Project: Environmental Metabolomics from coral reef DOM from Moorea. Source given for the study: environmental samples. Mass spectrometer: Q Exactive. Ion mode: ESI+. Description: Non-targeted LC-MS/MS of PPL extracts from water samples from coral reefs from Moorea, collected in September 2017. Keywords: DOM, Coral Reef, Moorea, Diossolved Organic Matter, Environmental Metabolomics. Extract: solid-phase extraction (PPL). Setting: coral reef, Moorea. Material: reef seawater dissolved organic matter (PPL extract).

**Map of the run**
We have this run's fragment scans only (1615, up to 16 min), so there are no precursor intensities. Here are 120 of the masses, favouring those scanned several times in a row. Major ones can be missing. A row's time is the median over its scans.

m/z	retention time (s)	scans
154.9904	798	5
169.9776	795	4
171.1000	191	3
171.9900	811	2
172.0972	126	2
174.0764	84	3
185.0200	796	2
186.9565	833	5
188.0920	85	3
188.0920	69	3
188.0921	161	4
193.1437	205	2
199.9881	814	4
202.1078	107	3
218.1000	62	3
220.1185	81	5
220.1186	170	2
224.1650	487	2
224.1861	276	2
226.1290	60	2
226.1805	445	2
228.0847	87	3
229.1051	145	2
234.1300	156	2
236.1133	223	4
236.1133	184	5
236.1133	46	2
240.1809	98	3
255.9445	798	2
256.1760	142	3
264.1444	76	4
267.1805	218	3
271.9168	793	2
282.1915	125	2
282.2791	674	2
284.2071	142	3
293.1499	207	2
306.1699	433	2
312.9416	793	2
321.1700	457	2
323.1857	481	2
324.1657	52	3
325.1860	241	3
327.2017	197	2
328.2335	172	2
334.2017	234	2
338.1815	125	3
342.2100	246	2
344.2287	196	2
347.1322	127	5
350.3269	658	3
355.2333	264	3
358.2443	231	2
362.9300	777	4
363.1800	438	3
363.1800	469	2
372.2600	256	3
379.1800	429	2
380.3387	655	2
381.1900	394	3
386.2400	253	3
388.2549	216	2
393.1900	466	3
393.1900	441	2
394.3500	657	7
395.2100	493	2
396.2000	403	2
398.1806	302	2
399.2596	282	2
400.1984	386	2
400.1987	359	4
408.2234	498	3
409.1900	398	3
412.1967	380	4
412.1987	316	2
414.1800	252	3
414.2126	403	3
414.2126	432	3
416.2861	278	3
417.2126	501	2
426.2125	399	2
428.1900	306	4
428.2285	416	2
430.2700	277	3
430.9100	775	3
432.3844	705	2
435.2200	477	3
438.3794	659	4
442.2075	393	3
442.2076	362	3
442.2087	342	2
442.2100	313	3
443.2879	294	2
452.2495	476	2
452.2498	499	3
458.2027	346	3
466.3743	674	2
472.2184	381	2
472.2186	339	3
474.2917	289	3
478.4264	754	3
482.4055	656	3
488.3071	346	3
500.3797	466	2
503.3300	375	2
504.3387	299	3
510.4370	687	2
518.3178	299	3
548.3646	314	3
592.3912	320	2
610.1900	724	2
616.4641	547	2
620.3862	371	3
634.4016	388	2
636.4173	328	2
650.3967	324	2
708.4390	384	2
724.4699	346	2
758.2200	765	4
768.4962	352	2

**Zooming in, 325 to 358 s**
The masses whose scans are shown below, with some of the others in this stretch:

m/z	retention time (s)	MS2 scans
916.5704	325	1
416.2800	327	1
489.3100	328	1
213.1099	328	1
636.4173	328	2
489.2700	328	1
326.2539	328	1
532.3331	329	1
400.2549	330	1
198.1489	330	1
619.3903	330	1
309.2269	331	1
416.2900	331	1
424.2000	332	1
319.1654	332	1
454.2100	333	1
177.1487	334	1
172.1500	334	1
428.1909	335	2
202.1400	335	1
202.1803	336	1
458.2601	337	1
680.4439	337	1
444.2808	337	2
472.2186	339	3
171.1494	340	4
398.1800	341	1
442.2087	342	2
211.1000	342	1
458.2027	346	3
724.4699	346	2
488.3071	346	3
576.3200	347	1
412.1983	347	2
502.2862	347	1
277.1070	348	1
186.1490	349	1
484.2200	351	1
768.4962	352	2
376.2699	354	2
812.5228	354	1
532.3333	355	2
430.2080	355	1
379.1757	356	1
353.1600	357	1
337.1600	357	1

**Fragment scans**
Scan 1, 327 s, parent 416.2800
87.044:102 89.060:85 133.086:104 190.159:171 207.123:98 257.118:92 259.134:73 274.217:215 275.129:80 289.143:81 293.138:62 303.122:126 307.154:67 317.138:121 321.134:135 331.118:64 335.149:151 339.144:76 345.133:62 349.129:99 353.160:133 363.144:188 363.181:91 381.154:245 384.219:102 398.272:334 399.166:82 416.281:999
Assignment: Likely formula C25H37NO4 ([M+H]+, ion C25H38NO4+).

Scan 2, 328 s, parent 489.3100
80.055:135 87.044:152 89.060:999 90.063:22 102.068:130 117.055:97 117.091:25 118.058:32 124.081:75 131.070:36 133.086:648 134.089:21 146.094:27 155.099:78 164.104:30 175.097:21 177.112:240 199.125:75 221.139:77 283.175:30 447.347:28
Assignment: Tentative composition C21H46NO11+. The selected precursor is its M+1 isotope peak.

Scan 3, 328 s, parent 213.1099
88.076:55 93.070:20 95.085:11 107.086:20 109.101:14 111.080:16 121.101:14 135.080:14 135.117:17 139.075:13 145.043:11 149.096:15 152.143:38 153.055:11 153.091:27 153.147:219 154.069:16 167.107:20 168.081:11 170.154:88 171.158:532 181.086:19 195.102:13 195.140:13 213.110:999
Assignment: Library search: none. No confident formula. Low-mass fragments fit 88.076 C4H10NO+.

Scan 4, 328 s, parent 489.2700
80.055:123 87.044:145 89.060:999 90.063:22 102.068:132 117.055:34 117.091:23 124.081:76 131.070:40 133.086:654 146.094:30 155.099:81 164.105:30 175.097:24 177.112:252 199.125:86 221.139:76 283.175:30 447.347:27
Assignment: Tentative composition C24H41O10+. This ion alone may not settle the call.
Peak assignments:
- m/z 87.044 C4H7O2+
- m/z 89.060 C4H9O2+
- m/z 133.086 C6H13O3+
- m/z 177.112 C8H17O4+
- m/z 221.139 C10H21O5+

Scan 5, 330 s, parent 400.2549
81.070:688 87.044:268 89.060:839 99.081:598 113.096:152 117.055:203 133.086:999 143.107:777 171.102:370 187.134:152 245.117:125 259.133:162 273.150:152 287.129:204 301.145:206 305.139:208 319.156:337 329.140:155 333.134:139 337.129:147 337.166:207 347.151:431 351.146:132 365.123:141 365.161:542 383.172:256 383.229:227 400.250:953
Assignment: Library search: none. Formula candidates: C17H38NO9+, score 0.54. The first would be C17H34O9 as [M+NH4]+. Under C17H38NO9+: fragment formulas: 383.229 C17H35O9+, 187.134 C10H19O3+, 171.102 C9H15O3+, 143.107 C8H15O2+, 133.086 C6H13O3+, 117.055 C5H9O3+, 113.096 C7H13O+, 99.081 C6H11O+, 89.060 C4H9O2+, 87.044 C4H7O2+, 81.070 C6H9+. Mass differences fit NH3 to 383.229.

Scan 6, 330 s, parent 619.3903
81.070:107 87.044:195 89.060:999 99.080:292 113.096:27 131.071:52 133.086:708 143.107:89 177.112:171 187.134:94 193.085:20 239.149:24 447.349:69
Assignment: Tentative composition C28H59O14+.
Peak assignments:
- m/z 81.070 C6H9+
- m/z 87.044 C4H7O2+
- m/z 89.060 C4H9O2+
- m/z 99.080 C6H11O+
- m/z 131.071 C6H11O3+
- m/z 133.086 C6H13O3+
- m/z 143.107 C8H15O2+
- m/z 177.112 C8H17O4+
- m/z 187.134 C10H19O3+

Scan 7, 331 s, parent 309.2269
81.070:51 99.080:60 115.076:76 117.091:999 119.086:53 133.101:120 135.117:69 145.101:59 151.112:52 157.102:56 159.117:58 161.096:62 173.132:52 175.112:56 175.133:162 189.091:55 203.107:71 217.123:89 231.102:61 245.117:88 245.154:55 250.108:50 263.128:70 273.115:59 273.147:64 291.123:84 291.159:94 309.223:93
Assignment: Likely formula C15H32O6 ([M+H]+, ion C15H33O6+). This scan alone may not settle the call.
Peak assignments:
- m/z 81.070 C6H9+
- m/z 99.080 C6H11O+
- m/z 115.076 C6H11O2+
- m/z 117.091 C6H13O2+
- m/z 119.086 C9H11+
- m/z 133.101 C10H13+
- m/z 135.117 C10H15+
- m/z 145.101 C11H13+
- m/z 151.112 C10H15O+
- m/z 157.102 C12H13+
- m/z 159.117 C12H15+
- m/z 161.096 C11H13O+
- m/z 175.133 C9H19O3+

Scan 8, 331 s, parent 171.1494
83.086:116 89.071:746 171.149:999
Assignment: Likely formula C9H18N2O ([M+H]+, ion C9H19N2O+).
Chance of each structure for C9H18N2O [M+H]+:
- 2-amino-N-cyclohexylpropanamide, CC(N)C(=O)NC1CCCCC1, p=0.08
- 2-(methylamino)-N-(1-methylcyclopentyl)acetamide, CNCC(=O)NC1(C)CCCC1, p=0.04
- 1-Cyclohexyl-3-ethylurea, CCNC(=O)NC1CCCCC1, p=0.04
- not listed, p=0.84
Peak assignments:
- m/z 83.086 C6H11+ (loss of C3H8N2O)
- m/z 89.071 C3H9N2O+ (loss of C6H10)
- m/z 171.149 precursor

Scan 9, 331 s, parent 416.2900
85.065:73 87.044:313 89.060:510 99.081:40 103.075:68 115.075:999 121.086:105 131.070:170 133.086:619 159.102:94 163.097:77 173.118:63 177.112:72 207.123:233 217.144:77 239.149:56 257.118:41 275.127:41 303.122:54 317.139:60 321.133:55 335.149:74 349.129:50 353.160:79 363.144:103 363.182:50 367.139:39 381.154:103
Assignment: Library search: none. No confident formula. Low-mass fragments fit 173.118 C9H17O3+, 163.097 C7H15O4+, 159.102 C8H15O3+, 133.086 C6H13O3+, 131.070 C6H11O3+, 121.086 C5H13O3+, 115.075 C6H11O2+, 103.075 C5H11O2+, 89.060 C4H9O2+, 87.044 C4H7O2+, 85.065 C5H9O+.

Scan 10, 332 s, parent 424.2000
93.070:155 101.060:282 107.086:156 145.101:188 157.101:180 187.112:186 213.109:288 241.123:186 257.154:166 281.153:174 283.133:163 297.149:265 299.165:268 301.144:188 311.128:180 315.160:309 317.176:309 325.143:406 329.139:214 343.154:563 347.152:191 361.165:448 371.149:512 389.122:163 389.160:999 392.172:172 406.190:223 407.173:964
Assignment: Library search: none. No confident formula. Mass differences fit NH3 to 407.173, H2O to 406.190. Low-mass fragments fit 157.101 C12H13+, 145.101 C11H13+, 107.086 C8H11+, 101.060 C5H9O2+, 93.070 C7H9+.

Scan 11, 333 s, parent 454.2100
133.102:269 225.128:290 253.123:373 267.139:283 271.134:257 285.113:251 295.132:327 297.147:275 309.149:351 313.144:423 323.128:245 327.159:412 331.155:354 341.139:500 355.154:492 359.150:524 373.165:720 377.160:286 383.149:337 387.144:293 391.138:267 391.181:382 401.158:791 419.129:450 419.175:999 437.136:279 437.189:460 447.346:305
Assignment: Likely formula C22H28O9 ([M+NH4]+, ion C22H32NO9+).
Peak assignments:
- m/z 133.102 C10H13+
- m/z 225.128 C16H17O+
- m/z 271.134 C17H19O3+
- m/z 295.132 C19H19O3+
- m/z 309.149 C20H21O3+
- m/z 313.144 C19H21O4+
- m/z 323.128 C20H19O4+
- m/z 327.159 C20H23O4+
- m/z 331.155 C19H23O5+
- m/z 341.139 C20H21O5+
- m/z 355.154 C21H23O5+
- m/z 359.150 C20H23O6+
- m/z 373.165 C21H25O6+
- m/z 377.160 C20H25O7+ (loss of C2H7NO2)
- m/z 383.149 C22H23O6+
- m/z 387.144 C21H23O7+

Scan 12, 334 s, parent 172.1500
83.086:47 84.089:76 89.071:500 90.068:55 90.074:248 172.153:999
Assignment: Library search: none. No confident formula.

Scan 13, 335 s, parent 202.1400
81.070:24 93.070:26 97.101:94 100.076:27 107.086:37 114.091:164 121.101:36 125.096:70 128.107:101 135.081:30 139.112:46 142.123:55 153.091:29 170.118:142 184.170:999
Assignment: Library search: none. No confident formula.

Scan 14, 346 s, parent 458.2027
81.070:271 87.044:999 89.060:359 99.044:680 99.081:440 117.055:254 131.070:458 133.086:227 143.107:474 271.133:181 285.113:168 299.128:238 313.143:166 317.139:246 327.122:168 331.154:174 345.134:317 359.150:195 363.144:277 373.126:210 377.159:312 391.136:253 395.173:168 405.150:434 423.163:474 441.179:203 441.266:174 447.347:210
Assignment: Likely formula C21H28O10 ([M+NH4]+, ion C21H32NO10+).
Peak assignments:
- m/z 81.070 C6H9+
- m/z 87.044 C4H7O2+
- m/z 89.060 C4H9O2+
- m/z 99.044 C5H7O2+
- m/z 99.081 C6H11O+
- m/z 117.055 C5H9O3+
- m/z 131.070 C6H11O3+
- m/z 133.086 C6H13O3+
- m/z 143.107 C8H15O2+
- m/z 299.128 C18H19O4+
- m/z 313.143 C19H21O4+
- m/z 317.139 C18H21O5+
- m/z 327.122 C19H19O5+
- m/z 331.154 C19H23O5+
- m/z 345.134 C19H21O6+
- m/z 359.150 C20H23O6+
- m/z 363.144 C19H23O7+
- m/z 377.159 C20H25O7+

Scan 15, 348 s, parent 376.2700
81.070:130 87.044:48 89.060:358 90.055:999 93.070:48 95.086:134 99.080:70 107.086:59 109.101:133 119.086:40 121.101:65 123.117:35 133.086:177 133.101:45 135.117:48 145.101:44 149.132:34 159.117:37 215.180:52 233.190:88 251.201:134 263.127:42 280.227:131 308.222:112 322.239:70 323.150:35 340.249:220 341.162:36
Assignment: Likely formula C19H37NO6 ([M+H]+, ion C19H38NO6+).
Peak assignments:
- m/z 81.070 C6H9+
- m/z 87.044 C4H7O2+
- m/z 89.060 C4H9O2+
- m/z 90.055 C3H8NO2+
- m/z 93.070 C7H9+
- m/z 95.086 C7H11+
- m/z 99.080 C6H11O+
- m/z 107.086 C8H11+
- m/z 109.101 C8H13+
- m/z 121.101 C9H13+
- m/z 133.086 C6H13O3+
- m/z 133.101 C10H13+
- m/z 135.117 C10H15+
- m/z 145.101 C11H13+
- m/z 215.180 C16H23+
- m/z 233.190 C16H25O+
- m/z 251.201 C16H27O2+
- m/z 280.227 C17H30NO2+
- m/z 308.222 C18H30NO3+
- m/z 322.239 C19H32NO3+ (loss of 3 H2O)
- m/z 340.249 C19H34NO4+ (loss of 2 H2O)

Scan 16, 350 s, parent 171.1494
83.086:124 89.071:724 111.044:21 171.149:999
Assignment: Likely formula C9H18N2O ([M+H]+, ion C9H19N2O+).
Chance of each structure for C9H18N2O [M+H]+:
- 2-amino-N-cyclohexylpropanamide, CC(N)C(=O)NC1CCCCC1, p=0.08
- 2-(methylamino)-N-(1-methylcyclopentyl)acetamide, CNCC(=O)NC1(C)CCCC1, p=0.04
- 1-Cyclohexyl-3-ethylurea, CCNC(=O)NC1CCCCC1, p=0.04
- not listed, p=0.84
Peak assignments:
- m/z 83.086 C6H11+ (loss of C3H8N2O)
- m/z 89.071 C3H9N2O+ (loss of C6H10)
- m/z 171.149 precursor

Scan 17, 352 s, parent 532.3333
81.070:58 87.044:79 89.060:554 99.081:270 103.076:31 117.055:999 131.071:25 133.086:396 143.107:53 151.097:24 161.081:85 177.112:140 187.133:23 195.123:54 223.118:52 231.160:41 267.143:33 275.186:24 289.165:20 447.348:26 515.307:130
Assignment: Likely formula C23H46O12 ([M+NH4]+, ion C23H50NO12+).
Peak assignments:
- m/z 81.070 C6H9+
- m/z 87.044 C4H7O2+
- m/z 89.060 C4H9O2+
- m/z 99.081 C6H11O+
- m/z 117.055 C5H9O3+
- m/z 133.086 C6H13O3+
- m/z 143.107 C8H15O2+
- m/z 161.081 C7H13O4+
- m/z 177.112 C8H17O4+
- m/z 195.123 C8H19O5+
- m/z 223.118 C9H19O6+
- m/z 231.160 C12H23O4+
- m/z 515.307 C23H47O12+ (loss of NH3)

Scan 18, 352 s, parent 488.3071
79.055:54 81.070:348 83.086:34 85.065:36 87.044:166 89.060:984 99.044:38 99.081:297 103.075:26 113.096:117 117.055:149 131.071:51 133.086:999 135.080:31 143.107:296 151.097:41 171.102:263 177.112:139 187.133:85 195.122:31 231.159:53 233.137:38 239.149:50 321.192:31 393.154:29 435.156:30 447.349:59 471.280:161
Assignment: Likely formula C21H42O11 ([M+NH4]+, ion C21H46NO11+).
Peak assignments:
- m/z 79.055 C6H7+
- m/z 81.070 C6H9+
- m/z 87.044 C4H7O2+
- m/z 89.060 C4H9O2+
- m/z 99.081 C6H11O+
- m/z 113.096 C7H13O+
- m/z 117.055 C5H9O3+
- m/z 131.071 C6H11O3+
- m/z 133.086 C6H13O3+
- m/z 143.107 C8H15O2+
- m/z 151.097 C6H15O4+
- m/z 171.102 C9H15O3+
- m/z 177.112 C8H17O4+
- m/z 187.133 C10H19O3+
- m/z 231.159 C12H23O4+
- m/z 239.149 C10H23O6+
- m/z 471.280 C21H43O11+ (loss of NH3)

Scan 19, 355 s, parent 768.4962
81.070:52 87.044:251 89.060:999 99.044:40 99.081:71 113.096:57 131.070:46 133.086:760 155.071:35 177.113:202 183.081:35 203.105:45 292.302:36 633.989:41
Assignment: Likely formula C34H70O17 ([M+NH4]+, ion C34H74NO17+). Class: Organooxygen compounds.
Chance of each structure for C34H70O17 [M+NH4]+:
- CCC(CO)(COCCOCCOCCOCCOCCOCCOCCO)COCCOCCOCCOCCOCCOCCOCCO (in silico), p=0.07
- CCC(COCCOCCOCCOCCO)(COCCOCCOCCOCCOCCO)COCCOCCOCCOCCOCCO (in silico), p=0.04
- not listed, p=0.89
Peak assignments:
- m/z 81.070 C6H9+
- m/z 87.044 C4H7O2+
- m/z 89.060 C4H9O2+
- m/z 99.081 C6H11O+
- m/z 113.096 C7H13O+
- m/z 131.070 C6H11O3+
- m/z 133.086 C6H13O3+
- m/z 177.113 C8H17O4+

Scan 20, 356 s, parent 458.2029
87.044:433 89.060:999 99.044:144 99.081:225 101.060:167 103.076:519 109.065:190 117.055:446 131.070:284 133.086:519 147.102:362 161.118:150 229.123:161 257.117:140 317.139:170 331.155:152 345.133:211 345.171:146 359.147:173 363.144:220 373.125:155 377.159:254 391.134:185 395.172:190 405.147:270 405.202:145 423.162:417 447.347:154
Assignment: Likely formula C21H28O10 ([M+NH4]+, ion C21H32NO10+).
Peak assignments:
- m/z 87.044 C4H7O2+
- m/z 89.060 C4H9O2+
- m/z 99.044 C5H7O2+
- m/z 99.081 C6H11O+
- m/z 101.060 C5H9O2+
- m/z 103.076 C5H11O2+
- m/z 109.065 C7H9O+
- m/z 117.055 C5H9O3+
- m/z 131.070 C6H11O3+
- m/z 133.086 C6H13O3+
- m/z 147.102 C7H15O3+
- m/z 161.118 C8H17O3+
- m/z 229.123 C15H17O2+
- m/z 317.139 C18H21O5+
- m/z 331.155 C19H23O5+
- m/z 345.133 C19H21O6+
- m/z 345.171 C20H25O5+
- m/z 363.144 C19H23O7+
- m/z 377.159 C20H25O7+
- m/z 395.172 C20H27O8+ (loss of CH5NO2)

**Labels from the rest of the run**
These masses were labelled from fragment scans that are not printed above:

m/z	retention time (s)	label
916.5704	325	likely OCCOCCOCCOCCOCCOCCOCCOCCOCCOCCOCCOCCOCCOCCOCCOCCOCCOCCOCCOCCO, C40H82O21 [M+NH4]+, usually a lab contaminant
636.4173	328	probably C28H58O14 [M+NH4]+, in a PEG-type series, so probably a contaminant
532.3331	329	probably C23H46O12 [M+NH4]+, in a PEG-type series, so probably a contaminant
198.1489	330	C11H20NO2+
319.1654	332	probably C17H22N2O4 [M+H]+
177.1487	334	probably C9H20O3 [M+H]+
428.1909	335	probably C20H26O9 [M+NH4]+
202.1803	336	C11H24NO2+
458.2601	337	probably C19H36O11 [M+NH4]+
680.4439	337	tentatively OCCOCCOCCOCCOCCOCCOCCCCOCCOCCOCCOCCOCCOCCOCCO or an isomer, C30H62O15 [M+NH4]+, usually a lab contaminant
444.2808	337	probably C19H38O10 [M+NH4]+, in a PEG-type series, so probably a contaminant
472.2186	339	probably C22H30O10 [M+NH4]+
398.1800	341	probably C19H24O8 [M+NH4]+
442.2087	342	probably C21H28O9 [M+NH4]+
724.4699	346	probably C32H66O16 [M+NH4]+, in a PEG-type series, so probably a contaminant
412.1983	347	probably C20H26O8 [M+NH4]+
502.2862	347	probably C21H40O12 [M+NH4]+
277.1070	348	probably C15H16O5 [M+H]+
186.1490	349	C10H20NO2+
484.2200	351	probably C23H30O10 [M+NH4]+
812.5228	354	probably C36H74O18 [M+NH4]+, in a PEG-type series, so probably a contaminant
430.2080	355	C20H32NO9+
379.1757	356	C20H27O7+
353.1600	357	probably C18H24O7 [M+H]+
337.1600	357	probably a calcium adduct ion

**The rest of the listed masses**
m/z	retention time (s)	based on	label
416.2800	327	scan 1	probably C25H37NO4 [M+H]+
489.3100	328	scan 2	perhaps an isotope peak of C21H46NO11+
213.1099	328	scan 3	no label
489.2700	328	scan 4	tentatively C24H41O10+
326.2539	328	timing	probably [M+NH4]+ of the molecule that gives 309.2269 (C15H32O6)
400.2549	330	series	likely a PEG-type polymer or detergent, in a series 44.026 Da apart in neutral mass
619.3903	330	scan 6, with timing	probably [M+H]+ of the molecule that gives 636.4173 (C28H58O14), in a PEG-type series, so probably a contaminant
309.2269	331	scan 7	probably C15H32O6 [M+H]+
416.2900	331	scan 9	no label
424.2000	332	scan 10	no label
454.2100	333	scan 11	probably C22H28O9 [M+NH4]+
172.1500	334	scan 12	no label
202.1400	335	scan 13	no label
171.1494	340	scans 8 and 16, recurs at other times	probably C9H18N2O [M+H]+ (perhaps background, or a peak's tail)
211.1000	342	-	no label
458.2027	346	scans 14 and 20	probably C21H28O10 [M+NH4]+
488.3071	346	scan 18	probably C21H42O11 [M+NH4]+, in a PEG-type series, so probably a contaminant
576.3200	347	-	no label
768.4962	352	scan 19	probably C34H70O17 [M+NH4]+, in a PEG-type series, so probably a contaminant
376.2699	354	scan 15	probably C19H37NO6 [M+H]+
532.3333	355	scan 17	probably C23H46O12 [M+NH4]+, in a PEG-type series, so probably a contaminant

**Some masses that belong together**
- At 328 s, 2 masses probably come from one molecule, C28H58O14, in a PEG-type series, so probably a contaminant: 636.4173 [M+NH4]+ and 619.3903 [M+H]+.
- At 331 s, 2 masses probably come from one molecule, C15H32O6: 309.2269 [M+H]+ and 326.2539 [M+NH4]+.